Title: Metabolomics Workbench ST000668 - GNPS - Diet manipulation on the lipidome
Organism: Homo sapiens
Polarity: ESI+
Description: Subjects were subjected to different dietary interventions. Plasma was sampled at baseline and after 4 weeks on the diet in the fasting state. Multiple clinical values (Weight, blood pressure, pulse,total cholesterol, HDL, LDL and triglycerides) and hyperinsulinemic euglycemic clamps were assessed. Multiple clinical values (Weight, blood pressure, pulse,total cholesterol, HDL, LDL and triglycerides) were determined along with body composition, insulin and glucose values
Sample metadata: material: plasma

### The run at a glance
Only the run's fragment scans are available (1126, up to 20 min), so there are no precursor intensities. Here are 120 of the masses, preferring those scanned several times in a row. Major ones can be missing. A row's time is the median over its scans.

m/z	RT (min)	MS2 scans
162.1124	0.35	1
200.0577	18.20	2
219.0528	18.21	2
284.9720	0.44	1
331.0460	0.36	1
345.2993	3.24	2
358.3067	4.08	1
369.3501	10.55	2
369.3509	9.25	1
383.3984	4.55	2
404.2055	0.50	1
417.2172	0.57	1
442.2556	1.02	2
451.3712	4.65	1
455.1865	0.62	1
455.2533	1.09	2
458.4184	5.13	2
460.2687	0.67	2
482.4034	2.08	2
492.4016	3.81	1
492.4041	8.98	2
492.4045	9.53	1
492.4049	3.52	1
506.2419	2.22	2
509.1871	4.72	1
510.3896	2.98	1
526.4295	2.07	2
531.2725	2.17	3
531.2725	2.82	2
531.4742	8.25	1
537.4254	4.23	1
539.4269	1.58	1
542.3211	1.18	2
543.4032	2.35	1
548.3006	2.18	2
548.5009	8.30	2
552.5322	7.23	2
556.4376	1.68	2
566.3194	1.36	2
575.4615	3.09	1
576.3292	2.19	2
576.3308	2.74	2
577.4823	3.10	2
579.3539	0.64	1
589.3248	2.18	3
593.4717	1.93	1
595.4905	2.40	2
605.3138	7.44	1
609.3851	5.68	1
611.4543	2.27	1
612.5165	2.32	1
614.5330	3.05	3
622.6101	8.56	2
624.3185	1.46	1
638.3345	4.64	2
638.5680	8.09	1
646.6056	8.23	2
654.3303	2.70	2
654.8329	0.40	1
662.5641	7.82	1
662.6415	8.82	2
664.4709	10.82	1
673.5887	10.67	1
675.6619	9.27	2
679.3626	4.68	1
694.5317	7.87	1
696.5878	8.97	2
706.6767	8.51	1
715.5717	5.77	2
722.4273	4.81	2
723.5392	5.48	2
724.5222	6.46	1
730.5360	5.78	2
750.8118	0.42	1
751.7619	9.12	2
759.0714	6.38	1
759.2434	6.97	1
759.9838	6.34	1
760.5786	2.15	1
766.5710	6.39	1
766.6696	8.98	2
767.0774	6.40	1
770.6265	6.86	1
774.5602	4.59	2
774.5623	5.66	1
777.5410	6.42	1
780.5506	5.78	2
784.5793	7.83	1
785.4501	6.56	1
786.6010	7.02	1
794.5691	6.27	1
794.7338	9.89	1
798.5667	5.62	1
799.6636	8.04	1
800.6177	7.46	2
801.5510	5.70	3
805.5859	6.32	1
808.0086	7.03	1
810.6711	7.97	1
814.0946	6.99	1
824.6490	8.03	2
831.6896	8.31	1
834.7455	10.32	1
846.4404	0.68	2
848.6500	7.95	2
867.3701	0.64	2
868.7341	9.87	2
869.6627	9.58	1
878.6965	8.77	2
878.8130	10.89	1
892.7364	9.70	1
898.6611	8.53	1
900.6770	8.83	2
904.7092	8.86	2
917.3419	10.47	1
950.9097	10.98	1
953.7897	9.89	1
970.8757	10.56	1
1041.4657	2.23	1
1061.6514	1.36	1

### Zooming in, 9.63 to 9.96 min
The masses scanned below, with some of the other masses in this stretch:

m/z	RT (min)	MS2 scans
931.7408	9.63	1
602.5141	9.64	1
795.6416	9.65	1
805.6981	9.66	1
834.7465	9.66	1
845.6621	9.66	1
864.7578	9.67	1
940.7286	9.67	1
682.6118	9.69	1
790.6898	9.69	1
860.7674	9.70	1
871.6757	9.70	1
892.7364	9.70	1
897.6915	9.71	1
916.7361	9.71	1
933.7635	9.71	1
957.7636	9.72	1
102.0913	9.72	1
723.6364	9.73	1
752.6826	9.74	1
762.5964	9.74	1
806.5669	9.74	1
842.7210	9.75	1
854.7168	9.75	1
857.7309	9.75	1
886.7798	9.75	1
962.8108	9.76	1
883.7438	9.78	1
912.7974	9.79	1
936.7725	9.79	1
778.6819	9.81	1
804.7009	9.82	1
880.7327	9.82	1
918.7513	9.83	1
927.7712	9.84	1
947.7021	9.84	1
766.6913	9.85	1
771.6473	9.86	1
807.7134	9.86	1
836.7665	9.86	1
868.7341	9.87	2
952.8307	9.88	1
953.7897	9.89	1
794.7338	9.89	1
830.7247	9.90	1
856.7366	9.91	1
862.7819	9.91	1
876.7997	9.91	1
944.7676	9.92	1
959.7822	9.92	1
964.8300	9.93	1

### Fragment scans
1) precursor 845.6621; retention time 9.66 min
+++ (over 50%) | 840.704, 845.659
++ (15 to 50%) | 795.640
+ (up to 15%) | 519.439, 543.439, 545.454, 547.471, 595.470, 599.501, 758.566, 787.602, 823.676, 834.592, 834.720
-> Tentative composition C53H90NaO6+.

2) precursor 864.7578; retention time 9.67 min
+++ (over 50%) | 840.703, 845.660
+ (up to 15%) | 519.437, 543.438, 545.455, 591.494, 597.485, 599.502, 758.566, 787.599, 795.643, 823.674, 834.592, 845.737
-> Tentative composition C53H102NO7+. This scan alone may not settle the call. Some main peaks are unassigned, so the spectrum may be mixed.

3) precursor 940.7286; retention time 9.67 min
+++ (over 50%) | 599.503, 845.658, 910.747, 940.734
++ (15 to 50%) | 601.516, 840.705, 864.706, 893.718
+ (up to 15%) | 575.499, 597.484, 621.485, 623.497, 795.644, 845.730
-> Tentative composition C61H98NO6+. This scan alone may not settle the call.

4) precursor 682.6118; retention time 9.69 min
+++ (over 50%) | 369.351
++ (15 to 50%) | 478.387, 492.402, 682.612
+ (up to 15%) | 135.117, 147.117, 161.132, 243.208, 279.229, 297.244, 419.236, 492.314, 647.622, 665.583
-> [M+NH4]+ of CE 18:2;O, C45H76O3. Confidence 0.94.
Annotated peaks: 135.117: C10H15+; 147.117: C11H15+; 297.244: C18H33O3+; 369.351: C27H45+; 665.583: C45H77O3+ (NH3 lost); 682.612: precursor

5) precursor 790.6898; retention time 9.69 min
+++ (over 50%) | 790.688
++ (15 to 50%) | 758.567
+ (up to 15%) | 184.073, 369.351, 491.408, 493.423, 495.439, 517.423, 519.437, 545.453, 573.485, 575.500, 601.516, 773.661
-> triacylglycerol; TG 46:3; C49H88O6; [M+NH4]+.
Annotated peaks: 369.351: C27H45+; 491.408: C31H55O4+; 493.423: C31H57O4+; 495.439: C31H59O4+; 517.423: C33H57O4+; 519.437: C33H59O4+; 545.453: C35H61O4+; 573.485: C37H65O4+; 575.500: C37H67O4+; 601.516: C39H69O4+; 773.661: C49H89O6+ (NH3 lost); 790.688: precursor

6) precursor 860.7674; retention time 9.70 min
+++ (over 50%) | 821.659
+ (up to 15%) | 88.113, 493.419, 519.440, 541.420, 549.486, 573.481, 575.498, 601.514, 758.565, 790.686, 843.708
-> Tentative composition C54H102NO6+. This scan alone may not settle the call. Some main peaks are unassigned, so the spectrum may be mixed.

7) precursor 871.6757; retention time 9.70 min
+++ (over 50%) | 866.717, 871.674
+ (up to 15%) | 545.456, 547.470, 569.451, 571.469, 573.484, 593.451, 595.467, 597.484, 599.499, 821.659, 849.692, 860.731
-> Tentative composition C55H92NaO6+.

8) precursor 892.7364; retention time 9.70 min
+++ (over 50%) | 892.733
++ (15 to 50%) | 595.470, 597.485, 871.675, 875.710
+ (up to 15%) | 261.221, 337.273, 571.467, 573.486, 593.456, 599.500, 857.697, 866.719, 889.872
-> Level 3: TG 54:8 | C57H94O6 | [M+NH4]+. Sum composition; the individual chains are not resolved.
Annotated peaks: 261.221: C18H29O+; 595.470: C39H63O4+; 597.485: C39H65O4+; 599.500: C39H67O4+; 857.697: C57H93O5+ (H2O + NH3 lost); 866.719: C55H96NO6+ (C2H2 lost); 875.710: C57H95O6+ (NH3 lost); 892.733: precursor

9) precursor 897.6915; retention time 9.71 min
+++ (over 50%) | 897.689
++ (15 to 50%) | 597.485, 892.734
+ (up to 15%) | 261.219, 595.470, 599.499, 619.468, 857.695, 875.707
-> Elutes with scan 8, and the two masses fit one molecule, C57H94O6, as [M+NH4]+ there and [M+Na]+ here. That would make the ion C57H94NaO6+.

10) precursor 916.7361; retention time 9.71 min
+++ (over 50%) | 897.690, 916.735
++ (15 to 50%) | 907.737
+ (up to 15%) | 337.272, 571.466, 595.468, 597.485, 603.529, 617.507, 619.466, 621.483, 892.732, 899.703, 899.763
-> Composition C59H98NO6+; not identified further.

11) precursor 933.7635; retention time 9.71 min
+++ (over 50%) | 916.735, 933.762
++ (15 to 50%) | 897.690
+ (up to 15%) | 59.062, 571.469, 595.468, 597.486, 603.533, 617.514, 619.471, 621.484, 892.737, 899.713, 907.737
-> Composition C59H101N2O6+; not identified further. This ion alone may not settle the call. Confidence 0.94.
Annotated peaks: 617.514: C39H69O5+; 916.735: C59H98NO6+ (NH3 lost); 933.762: precursor

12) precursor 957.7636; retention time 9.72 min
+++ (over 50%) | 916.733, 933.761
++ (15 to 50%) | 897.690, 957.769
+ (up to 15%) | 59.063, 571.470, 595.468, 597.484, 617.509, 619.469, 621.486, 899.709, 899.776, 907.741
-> Composition C61H101N2O6+; not identified further. This ion alone may not settle the call. Confidence 0.93.
Annotated peaks: 617.509: C39H69O5+; 897.690: C59H93O6+ (C2H8N2 lost); 899.709: C59H95O6+ (C2H6N2 lost); 916.733: C59H98NO6+ (C2H3N lost); 957.769: precursor

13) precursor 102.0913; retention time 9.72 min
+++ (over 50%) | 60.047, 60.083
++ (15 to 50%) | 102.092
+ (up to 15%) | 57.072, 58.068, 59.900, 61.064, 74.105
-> Tentative composition C5H12NO+.

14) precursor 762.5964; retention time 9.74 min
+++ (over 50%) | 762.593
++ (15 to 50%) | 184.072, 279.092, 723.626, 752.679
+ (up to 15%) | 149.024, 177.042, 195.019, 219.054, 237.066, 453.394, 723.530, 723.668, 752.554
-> PC 34:0, C42H84NO8P, [M+H]+; phosphatidylcholine by its class-specific fragments.
Annotated peaks: 177.042: C9H7NO3+•; 184.072: C5H15NO4P+; 195.019: C9H8O3P+; 237.066: C12H14O3P+; 453.394: C28H53O4+; 762.593: precursor

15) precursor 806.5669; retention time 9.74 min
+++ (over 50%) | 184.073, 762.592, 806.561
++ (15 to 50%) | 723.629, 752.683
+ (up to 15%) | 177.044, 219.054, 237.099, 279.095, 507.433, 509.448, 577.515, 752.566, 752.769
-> phosphatidylcholine; PC 38:6; C46H80NO8P; [M+H]+.
Annotated peaks: 184.073: C5H15NO4P+; 752.566: C44H81O7P+•; 806.561: precursor

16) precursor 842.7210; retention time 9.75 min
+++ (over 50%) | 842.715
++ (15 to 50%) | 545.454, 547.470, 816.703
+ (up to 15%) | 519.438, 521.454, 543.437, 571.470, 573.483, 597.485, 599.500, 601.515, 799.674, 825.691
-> Precursor ion composition C53H96NO6+; no structure assigned.
Annotated peaks: 519.438: C33H59O4+; 521.454: C33H61O4+; 543.437: C35H59O4+; 545.454: C35H61O4+; 547.470: C35H63O4+; 571.470: C37H63O4+; 573.483: C37H65O4+; 597.485: C39H65O4+; 599.500: C39H67O4+; 601.515: C39H69O4+; 816.703: C51H94NO6+ (C2H2 lost); 825.691: C53H93O6+ (NH3 lost); 842.715: precursor

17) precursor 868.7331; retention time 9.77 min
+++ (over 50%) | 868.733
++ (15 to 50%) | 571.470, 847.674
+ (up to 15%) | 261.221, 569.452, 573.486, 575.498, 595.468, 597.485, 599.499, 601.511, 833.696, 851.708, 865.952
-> Level 3: TG 52:6 | C55H94O6 | [M+NH4]+.
Annotated peaks: 571.470: C37H63O4+; 573.486: C37H65O4+; 597.485: C39H65O4+; 599.499: C39H67O4+; 833.696: C55H93O5+ (H2O + NH3 lost); 851.708: C55H95O6+ (NH3 lost); 868.733: precursor

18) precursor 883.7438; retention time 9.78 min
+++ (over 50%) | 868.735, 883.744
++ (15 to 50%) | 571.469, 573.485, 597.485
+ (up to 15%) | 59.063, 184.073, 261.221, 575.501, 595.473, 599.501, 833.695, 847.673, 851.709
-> Tentative composition C55H99N2O6+. This ion alone may not settle the call.

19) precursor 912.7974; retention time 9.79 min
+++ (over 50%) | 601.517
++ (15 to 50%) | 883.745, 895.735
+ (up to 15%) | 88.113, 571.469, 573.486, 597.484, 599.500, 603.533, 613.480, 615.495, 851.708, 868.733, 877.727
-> Likely formula C58H102O6 ([M+NH4]+, ion C58H106NO6+). Confidence 0.94.
Annotated peaks: 599.500: C39H67O4+; 601.517: C39H69O4+; 868.733: C55H98NO6+ (C3H8 lost)

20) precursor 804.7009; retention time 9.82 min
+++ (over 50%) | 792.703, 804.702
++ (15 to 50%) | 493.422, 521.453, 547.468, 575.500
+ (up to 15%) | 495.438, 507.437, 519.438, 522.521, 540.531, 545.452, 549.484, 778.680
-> Composition C50H94NO6+; not identified further. Confidence 0.99. Class: Glycerolipids.
Annotated peaks: 493.422: C31H57O4+; 495.438: C31H59O4+; 507.437: C32H59O4+; 519.438: C33H59O4+; 521.453: C33H61O4+; 522.521: C34H68NO2+; 540.531: C34H70NO3+; 547.468: C35H63O4+; 549.484: C35H65O4+; 575.500: C37H67O4+; 804.702: precursor

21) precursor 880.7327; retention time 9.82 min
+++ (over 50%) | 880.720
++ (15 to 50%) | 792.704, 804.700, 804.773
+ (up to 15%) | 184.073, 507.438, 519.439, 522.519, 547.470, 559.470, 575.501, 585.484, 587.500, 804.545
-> Tentative composition C56H98NO6+.
Annotated peaks: 507.438: C32H59O4+; 519.439: C33H59O4+; 547.470: C35H63O4+; 559.470: C36H63O4+; 575.501: C37H67O4+; 585.484: C38H65O4+; 587.500: C38H67O4+; 804.700: C54H92O4+•

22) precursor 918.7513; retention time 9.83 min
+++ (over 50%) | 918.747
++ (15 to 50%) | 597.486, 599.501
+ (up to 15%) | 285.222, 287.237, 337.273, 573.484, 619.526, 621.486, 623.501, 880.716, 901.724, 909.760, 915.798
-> Level 3: TG 56:9 | C59H96O6 | [M+NH4]+.
Annotated peaks: 285.222: C20H29O+; 287.237: C20H31O+; 337.273: C21H37O3+; 573.484: C37H65O4+; 597.486: C39H65O4+; 599.501: C39H67O4+; 619.526: C39H71O5+; 621.486: C41H65O4+; 623.501: C41H67O4+; 901.724: C59H97O6+ (NH3 lost); 918.747: precursor

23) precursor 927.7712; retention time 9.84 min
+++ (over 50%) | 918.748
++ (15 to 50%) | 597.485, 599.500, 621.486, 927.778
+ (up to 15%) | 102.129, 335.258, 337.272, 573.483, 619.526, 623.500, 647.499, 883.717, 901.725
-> Tentative composition C57H103N2O7+. This ion alone may not settle the call.

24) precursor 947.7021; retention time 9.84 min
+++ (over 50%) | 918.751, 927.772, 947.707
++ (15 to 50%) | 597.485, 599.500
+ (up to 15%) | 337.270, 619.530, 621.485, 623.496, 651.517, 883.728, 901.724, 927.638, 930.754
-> Tentative composition C61H96NaO6+. This scan alone may not settle the call.

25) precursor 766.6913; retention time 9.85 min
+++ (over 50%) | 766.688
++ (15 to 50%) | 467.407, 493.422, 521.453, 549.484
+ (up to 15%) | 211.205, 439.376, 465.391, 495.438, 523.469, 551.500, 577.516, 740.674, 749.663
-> Composition C47H92NO6+; not identified further. Confidence 1.00. Class: Glycerolipids.
Annotated peaks: 467.407: C29H55O4+; 493.422: C31H57O4+; 495.438: C31H59O4+; 521.453: C33H61O4+; 523.469: C33H63O4+; 549.484: C35H65O4+; 551.500: C35H67O4+; 577.516: C37H69O4+; 740.674: C45H90NO6+ (C2H2 lost); 766.688: precursor

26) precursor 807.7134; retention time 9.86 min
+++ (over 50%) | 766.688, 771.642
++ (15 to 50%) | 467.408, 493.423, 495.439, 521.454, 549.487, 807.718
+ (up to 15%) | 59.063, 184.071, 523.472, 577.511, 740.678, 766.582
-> Tentative composition C49H95N2O6+. This ion alone may not settle the call. Confidence 0.60.
Annotated peaks: 467.408: C29H55O4+; 495.439: C31H59O4+; 523.472: C33H63O4+; 549.487: C35H65O4+; 577.511: C32H69N2O6+; 766.688: C47H92NO6+ (C2H3N lost); 807.718: precursor

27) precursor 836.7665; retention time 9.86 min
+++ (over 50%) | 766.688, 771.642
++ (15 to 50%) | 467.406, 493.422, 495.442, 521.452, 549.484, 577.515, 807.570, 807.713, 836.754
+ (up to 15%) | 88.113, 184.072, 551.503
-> Tentative composition C52H102NO6+. Confidence 0.83. Class: Glycerolipids.
Annotated peaks: 493.422: C31H57O4+; 495.442: C31H59O4+; 549.484: C35H65O4+; 551.503: C35H67O4+; 577.515: C37H69O4+; 766.688: C47H92NO6+ (C5H10 lost)

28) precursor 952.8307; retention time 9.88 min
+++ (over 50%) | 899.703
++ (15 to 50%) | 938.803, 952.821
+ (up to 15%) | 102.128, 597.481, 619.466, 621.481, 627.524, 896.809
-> Tentative composition C61H110NO6+. Some main peaks are unassigned, so the spectrum may be mixed.

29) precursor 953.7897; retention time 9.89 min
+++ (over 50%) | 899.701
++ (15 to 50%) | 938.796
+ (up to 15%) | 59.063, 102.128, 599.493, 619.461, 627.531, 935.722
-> Tentative composition C59H105N2O7+. This ion alone may not settle the call. Some main peaks are unassigned, so the spectrum may be mixed.

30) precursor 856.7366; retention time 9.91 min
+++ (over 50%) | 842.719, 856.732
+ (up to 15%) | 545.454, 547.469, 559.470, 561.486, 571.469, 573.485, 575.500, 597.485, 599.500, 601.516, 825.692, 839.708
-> Composition C54H98NO6+; not identified further. Confidence 0.99. Class: Glycerolipids.
Annotated peaks: 545.454: C35H61O4+; 547.469: C35H63O4+; 559.470: C36H63O4+; 561.486: C36H65O4+; 571.469: C37H63O4+; 573.485: C37H65O4+; 575.500: C37H67O4+; 597.485: C39H65O4+; 599.500: C39H67O4+; 601.516: C39H69O4+; 825.692: C53H93O6+ (CH5N lost); 839.708: C54H95O6+ (NH3 lost); 842.719: C53H96NO6+ (CH2 lost); 856.732: precursor

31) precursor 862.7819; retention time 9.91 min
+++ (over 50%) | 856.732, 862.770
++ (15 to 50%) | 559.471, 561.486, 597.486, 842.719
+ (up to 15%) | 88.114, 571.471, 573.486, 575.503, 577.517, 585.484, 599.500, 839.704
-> Tentative composition C54H104NO6+. This scan alone may not settle the call. Some main peaks are unassigned, so the spectrum may be mixed.

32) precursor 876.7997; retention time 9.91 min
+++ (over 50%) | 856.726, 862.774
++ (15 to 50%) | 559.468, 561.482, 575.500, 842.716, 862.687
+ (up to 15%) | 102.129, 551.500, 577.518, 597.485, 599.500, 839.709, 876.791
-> Tentative composition C55H106NO6+. This scan alone may not settle the call. Some main peaks are unassigned, so the spectrum may be mixed.

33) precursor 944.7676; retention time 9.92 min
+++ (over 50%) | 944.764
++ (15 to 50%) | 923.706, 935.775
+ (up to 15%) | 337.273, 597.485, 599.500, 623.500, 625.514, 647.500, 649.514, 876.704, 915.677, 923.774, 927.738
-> [M+NH4]+ of TG 58:10, C61H98O6 (rule-based lipid annotation).
Annotated peaks: 337.273: C21H37O3+; 597.485: C39H65O4+; 599.500: C39H67O4+; 623.500: C41H67O4+; 647.500: C43H67O4+; 649.514: C43H69O4+; 876.704: C56H94NO6+ (C5H8 lost); 927.738: C61H99O6+ (NH3 lost); 944.764: precursor

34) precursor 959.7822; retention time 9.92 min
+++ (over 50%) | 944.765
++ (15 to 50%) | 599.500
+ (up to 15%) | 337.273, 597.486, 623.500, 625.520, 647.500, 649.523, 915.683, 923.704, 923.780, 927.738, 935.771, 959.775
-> Tentative composition C61H103N2O6+. This ion alone may not settle the call.

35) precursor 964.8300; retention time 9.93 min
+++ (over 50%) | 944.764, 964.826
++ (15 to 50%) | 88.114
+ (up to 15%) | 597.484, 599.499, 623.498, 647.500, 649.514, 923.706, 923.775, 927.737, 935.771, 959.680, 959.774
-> Tentative composition C62H110NO6+. This scan alone may not settle the call.

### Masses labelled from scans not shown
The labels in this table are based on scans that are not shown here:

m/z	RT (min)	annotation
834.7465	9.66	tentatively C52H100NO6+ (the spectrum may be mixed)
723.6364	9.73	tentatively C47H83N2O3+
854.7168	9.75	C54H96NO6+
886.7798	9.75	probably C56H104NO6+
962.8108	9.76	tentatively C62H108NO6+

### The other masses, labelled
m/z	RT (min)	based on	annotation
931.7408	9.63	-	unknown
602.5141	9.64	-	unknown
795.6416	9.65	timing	probably [M+Na]+ of the molecule that gives 790.6898 (TG 46:3)
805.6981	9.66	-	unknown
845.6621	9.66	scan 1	tentatively C53H90NaO6+
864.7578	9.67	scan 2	tentatively C53H102NO7+ (the spectrum may be mixed)
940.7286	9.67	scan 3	tentatively C61H98NO6+
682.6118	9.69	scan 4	CE 18:2;O, C45H76O3 [M+NH4]+
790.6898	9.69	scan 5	TG 46:3, C49H88O6 [M+NH4]+
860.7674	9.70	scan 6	tentatively C54H102NO6+ (the spectrum may be mixed)
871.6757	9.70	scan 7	tentatively C55H92NaO6+
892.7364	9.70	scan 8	TG 54:8, C57H94O6 [M+NH4]+
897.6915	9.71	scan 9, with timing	probably [M+Na]+ of the molecule that gives 892.7364 (TG 54:8)
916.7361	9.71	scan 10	probably C59H98NO6+
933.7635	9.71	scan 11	probably C59H101N2O6+
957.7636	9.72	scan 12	probably C61H101N2O6+
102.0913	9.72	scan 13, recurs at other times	tentatively C5H12NO+ (perhaps background, or a peak's tail)
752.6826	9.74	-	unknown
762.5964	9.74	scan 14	PC 34:0, C42H84NO8P [M+H]+
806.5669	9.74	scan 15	PC 38:6, C46H80NO8P [M+H]+
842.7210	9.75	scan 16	C53H96NO6+
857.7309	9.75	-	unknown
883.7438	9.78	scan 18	tentatively C55H99N2O6+
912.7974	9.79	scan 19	probably C58H102O6 [M+NH4]+
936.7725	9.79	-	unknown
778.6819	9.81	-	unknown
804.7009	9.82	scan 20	C50H94NO6+
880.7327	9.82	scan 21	tentatively C56H98NO6+
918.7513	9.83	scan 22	TG 56:9, C59H96O6 [M+NH4]+
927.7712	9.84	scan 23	tentatively C57H103N2O7+
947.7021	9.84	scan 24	tentatively C61H96NaO6+
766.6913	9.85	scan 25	C47H92NO6+
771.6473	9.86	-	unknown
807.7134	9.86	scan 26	tentatively C49H95N2O6+
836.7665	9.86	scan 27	tentatively C52H102NO6+
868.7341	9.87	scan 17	TG 52:6, C55H94O6 [M+NH4]+
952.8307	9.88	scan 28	tentatively C61H110NO6+ (the spectrum may be mixed)
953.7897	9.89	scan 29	tentatively C59H105N2O7+ (the spectrum may be mixed)
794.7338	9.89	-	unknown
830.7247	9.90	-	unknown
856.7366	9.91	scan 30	C54H98NO6+
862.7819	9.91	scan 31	tentatively C54H104NO6+ (the spectrum may be mixed)
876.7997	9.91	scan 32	tentatively C55H106NO6+ (the spectrum may be mixed)
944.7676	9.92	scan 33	TG 58:10, C61H98O6 [M+NH4]+
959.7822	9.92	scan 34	tentatively C61H103N2O6+
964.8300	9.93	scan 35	tentatively C62H110NO6+

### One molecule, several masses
- At 9.69 min, 2 masses probably come from one molecule, TG 46:3 (C49H88O6): 790.6898 [M+NH4]+ and 795.6416 [M+Na]+.
- At 9.70 min, 2 masses probably come from one molecule, TG 54:8 (C57H94O6): 892.7364 [M+NH4]+ and 897.6915 [M+Na]+.